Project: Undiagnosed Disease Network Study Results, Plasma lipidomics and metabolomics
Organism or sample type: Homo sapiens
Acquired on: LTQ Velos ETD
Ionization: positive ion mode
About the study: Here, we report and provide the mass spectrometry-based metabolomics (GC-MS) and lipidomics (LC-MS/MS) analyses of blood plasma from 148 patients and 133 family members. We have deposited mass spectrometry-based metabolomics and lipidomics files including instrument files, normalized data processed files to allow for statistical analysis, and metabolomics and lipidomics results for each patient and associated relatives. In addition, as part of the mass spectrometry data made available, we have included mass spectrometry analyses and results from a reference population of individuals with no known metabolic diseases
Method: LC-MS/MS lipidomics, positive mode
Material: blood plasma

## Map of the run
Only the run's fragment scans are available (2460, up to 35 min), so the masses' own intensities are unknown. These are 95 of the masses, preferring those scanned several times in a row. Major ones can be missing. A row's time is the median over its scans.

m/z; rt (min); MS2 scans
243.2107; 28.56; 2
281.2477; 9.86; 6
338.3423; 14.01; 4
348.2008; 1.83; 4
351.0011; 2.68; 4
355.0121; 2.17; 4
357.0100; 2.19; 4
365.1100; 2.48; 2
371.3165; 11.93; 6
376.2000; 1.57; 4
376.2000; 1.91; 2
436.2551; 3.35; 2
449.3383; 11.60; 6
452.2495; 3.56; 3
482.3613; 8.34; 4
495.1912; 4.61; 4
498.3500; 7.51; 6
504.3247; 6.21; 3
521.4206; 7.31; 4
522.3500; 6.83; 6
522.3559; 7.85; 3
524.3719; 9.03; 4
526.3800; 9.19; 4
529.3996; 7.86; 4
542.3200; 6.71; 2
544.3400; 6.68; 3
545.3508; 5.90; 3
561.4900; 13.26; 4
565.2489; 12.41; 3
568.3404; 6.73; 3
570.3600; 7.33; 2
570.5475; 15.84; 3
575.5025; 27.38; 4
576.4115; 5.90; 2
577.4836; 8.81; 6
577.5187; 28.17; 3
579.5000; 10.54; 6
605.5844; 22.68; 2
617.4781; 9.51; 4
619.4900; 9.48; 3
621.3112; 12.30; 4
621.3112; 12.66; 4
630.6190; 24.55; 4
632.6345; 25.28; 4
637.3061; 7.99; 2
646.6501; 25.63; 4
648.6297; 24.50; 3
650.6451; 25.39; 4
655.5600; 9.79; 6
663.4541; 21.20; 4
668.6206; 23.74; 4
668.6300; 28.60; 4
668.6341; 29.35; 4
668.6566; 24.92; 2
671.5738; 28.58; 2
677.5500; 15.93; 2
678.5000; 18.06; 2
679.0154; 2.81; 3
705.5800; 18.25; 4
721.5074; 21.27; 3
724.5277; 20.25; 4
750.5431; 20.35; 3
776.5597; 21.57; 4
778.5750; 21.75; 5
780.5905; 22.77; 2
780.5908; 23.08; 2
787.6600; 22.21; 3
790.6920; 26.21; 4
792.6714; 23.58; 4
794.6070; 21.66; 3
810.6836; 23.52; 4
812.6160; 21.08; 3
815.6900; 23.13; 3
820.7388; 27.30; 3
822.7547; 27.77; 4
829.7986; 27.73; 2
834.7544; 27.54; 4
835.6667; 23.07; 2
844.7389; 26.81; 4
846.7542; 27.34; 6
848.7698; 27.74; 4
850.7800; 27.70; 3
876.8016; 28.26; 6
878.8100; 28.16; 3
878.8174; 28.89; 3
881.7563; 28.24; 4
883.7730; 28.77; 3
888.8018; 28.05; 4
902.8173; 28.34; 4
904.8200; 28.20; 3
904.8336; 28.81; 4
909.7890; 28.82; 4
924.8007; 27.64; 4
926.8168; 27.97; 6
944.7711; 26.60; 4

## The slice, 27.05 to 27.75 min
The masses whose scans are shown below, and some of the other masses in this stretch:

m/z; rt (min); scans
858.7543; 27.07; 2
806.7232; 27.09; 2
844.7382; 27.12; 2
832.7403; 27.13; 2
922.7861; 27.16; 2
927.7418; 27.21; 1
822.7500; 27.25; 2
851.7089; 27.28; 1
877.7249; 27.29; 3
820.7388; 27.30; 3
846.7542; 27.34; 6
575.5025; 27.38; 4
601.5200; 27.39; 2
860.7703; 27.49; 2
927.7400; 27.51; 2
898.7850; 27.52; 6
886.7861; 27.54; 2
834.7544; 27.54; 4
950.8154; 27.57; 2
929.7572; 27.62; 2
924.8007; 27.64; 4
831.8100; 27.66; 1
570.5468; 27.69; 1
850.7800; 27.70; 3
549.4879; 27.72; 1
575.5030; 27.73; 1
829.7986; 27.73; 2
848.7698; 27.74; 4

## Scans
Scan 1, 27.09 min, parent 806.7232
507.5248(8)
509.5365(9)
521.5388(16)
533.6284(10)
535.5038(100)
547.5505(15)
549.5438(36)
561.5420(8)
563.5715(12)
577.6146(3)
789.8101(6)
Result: The ion is C50H96NO6+. A better scan would help confirm this.

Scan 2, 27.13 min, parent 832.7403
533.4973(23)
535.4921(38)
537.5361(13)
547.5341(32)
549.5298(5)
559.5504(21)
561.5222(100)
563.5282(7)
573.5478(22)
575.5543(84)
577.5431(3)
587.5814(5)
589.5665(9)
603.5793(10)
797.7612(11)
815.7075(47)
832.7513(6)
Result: Ion formula probably C52H98NO6+. A better scan would help confirm this.

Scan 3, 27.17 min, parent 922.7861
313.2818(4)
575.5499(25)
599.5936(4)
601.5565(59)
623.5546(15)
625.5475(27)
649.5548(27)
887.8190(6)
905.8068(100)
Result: Ion formula probably C59H104NO6+.

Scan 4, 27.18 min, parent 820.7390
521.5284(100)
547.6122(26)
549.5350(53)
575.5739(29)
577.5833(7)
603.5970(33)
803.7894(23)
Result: Ion formula probably C51H98NO6+.
Peaks:
m/z 521.5284 C35H69O2+
m/z 575.5739 C39H75O2+

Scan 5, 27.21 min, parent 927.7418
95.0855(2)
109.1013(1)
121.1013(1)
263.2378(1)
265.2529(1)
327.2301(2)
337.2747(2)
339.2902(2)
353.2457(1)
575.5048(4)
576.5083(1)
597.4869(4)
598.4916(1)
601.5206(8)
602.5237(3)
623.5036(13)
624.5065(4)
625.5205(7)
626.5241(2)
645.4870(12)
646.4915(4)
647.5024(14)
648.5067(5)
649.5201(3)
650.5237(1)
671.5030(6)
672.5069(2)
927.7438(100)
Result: Likely formula C59H100O6 ([M+Na]+, ion C59H100NaO6+).
Peaks:
m/z 95.0855 C7H11+
m/z 109.1013 C8H13+
m/z 121.1013 C9H13+
m/z 263.2378 C18H31O+
m/z 265.2529 C18H33O+
m/z 327.2301 C20H32NaO2+
m/z 337.2747 C21H37O3+
m/z 339.2902 C21H39O3+
m/z 353.2457 C22H34NaO2+
m/z 671.5030 C43H68NaO4+
m/z 927.7438 C59H100NaO6+ (precursor)

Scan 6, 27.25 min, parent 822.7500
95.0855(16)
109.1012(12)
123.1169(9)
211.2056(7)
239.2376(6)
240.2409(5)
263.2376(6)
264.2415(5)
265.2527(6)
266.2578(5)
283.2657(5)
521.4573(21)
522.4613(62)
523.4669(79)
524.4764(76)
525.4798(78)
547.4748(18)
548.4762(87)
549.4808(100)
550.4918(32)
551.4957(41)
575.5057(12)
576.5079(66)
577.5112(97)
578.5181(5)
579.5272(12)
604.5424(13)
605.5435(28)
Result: Ion formula probably C51H100NO6+. A better scan would help confirm this.

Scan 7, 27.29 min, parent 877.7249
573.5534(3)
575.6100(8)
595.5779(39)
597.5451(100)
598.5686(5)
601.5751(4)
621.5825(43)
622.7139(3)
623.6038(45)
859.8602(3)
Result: Likely formula C55H98O6 ([M+Na]+, ion C55H98NaO6+). A better scan would help confirm this.
Peaks:
m/z 575.6100 C40H79O+
m/z 595.5779 C40H76NaO+
m/z 597.5451 C37H73O5+

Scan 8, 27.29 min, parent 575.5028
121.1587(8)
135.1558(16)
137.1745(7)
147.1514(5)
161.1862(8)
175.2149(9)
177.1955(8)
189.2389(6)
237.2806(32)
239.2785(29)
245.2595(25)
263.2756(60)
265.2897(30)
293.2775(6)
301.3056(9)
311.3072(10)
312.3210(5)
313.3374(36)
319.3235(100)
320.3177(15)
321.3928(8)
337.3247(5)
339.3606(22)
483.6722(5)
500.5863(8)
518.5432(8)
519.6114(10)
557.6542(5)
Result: The ion is C37H67O4+. A better scan would help confirm this.

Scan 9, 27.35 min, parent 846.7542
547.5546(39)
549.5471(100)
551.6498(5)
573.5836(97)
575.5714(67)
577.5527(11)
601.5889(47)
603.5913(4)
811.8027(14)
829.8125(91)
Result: The ion is C53H100NO6+. A better scan would help confirm this.

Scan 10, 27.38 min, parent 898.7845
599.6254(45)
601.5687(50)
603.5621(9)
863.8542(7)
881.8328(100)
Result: Ion formula probably C57H104NO6+. Some main peaks are unassigned, so the spectrum may be mixed.

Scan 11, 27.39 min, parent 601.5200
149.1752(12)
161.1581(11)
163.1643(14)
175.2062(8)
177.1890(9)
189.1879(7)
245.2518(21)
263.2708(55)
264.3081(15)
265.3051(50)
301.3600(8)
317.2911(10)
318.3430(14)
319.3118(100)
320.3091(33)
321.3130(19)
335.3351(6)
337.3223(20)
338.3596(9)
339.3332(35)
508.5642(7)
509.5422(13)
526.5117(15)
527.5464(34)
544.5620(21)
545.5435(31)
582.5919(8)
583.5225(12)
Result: Ion formula probably C39H69O4+.

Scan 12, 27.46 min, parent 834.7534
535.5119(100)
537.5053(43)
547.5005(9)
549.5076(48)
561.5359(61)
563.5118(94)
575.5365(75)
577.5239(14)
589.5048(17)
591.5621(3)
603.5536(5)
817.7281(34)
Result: Ion formula probably C52H100NO6+.

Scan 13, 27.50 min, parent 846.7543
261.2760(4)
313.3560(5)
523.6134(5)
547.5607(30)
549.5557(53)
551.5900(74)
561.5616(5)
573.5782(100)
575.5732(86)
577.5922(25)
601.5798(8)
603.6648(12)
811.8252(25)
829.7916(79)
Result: The ion is C53H100NO6+. A better scan would help confirm this.

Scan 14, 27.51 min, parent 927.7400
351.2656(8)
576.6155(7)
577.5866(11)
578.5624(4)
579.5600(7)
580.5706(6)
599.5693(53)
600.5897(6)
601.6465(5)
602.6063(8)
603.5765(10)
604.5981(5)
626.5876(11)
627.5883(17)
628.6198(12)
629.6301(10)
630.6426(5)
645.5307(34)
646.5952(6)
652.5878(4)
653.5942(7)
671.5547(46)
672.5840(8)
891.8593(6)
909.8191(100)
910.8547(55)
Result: The ion is C59H100NaO6+. A better scan would help confirm this.

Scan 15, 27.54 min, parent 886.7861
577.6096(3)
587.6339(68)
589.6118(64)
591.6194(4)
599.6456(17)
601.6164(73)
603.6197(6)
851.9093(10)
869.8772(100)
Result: Ion formula probably C56H104NO6+. A better scan would help confirm this.

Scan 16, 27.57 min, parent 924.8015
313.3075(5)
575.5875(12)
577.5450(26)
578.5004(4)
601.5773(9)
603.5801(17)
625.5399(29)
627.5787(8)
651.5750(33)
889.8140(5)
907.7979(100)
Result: Ion formula probably C59H106NO6+.
Peaks:
m/z 601.5773 C37H77O5+
m/z 625.5399 C38H73O6+
m/z 651.5750 C44H75O3+
m/z 907.7979 C59H105NO5+•

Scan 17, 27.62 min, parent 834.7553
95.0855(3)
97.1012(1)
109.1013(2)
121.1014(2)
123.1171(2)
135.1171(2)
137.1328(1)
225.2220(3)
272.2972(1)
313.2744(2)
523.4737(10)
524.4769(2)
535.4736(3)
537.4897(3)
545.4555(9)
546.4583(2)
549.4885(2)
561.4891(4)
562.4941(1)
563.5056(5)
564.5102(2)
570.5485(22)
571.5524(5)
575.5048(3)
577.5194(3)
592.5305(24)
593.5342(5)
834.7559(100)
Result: Ion formula probably C52H100NO6+. A better scan would help confirm this.
Peaks:
m/z 95.0855 C7H11+
m/z 97.1012 C7H13+
m/z 109.1013 C8H13+
m/z 121.1014 C9H13+
m/z 123.1171 C9H15+
m/z 135.1171 C10H15+
m/z 137.1328 C10H17+
m/z 225.2220 C15H29O+
m/z 313.2744 C19H37O3+
m/z 523.4737 C33H63O4+
m/z 535.4736 C34H63O4+
m/z 537.4897 C34H65O4+
m/z 549.4885 C35H65O4+
m/z 561.4891 C36H65O4+
m/z 563.5056 C36H67O4+
m/z 570.5485 C35H72NO4+
m/z 575.5048 C37H67O4+
m/z 577.5194 C37H69O4+
m/z 592.5305 C37H70NO4+
m/z 834.7559 C52H100NO6+ (precursor)

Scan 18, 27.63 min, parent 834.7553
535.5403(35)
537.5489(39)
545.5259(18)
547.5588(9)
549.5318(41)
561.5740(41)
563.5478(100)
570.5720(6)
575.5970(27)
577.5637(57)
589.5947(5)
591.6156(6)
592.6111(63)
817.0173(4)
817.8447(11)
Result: Ion formula probably C52H100NO6+. A better scan would help confirm this.

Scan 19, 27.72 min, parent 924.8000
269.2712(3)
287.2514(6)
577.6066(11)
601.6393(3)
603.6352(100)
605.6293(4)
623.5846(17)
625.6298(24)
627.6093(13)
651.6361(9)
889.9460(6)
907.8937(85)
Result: The ion is C59H106NO6+. A better scan would help confirm this.
Peaks:
m/z 625.6298 C44H81O+
m/z 627.6093 C43H79O2+

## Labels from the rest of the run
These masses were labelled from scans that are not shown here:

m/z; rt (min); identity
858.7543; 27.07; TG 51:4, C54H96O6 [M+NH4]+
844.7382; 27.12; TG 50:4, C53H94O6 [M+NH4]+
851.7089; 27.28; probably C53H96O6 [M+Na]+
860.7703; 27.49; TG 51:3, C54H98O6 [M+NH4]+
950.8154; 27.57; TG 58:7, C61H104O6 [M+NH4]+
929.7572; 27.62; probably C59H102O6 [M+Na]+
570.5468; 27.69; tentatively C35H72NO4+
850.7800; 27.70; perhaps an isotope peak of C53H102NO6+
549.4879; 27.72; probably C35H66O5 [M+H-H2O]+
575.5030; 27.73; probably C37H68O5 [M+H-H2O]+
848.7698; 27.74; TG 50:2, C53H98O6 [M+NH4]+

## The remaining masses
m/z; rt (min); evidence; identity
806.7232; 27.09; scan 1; probably C50H96NO6+
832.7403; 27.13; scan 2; tentatively C52H98NO6+
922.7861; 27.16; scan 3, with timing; probably [M+NH4]+ of the molecule that gives 927.7418 (C59H100O6)
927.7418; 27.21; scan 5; probably C59H100O6 [M+Na]+
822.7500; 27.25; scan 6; tentatively C51H100NO6+
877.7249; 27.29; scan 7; probably C55H98O6 [M+Na]+
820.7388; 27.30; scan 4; tentatively C51H98NO6+
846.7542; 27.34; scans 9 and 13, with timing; probably [M+NH4]+ of the molecule that gives 851.7089 (C53H96O6)
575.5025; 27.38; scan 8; probably C37H67O4+
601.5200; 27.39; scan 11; tentatively C39H69O4+
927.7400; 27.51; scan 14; probably C59H100NaO6+
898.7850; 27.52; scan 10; tentatively C57H104NO6+ (the spectrum may be mixed)
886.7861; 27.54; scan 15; tentatively C56H104NO6+
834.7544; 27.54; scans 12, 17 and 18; tentatively C52H100NO6+
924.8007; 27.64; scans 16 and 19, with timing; probably [M+NH4]+ of the molecule that gives 929.7572 (C59H102O6)
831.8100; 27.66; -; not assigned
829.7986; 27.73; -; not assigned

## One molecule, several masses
- At 27.21 min, 2 masses probably come from one molecule, C59H100O6: 927.7418 [M+Na]+ and 922.7861 [M+NH4]+.
- At 27.28 min, 2 masses probably come from one molecule, C53H96O6: 851.7089 [M+Na]+ and 846.7542 [M+NH4]+.
- At 27.62 min, 2 masses probably come from one molecule, C59H102O6: 929.7572 [M+Na]+ and 924.8007 [M+NH4]+.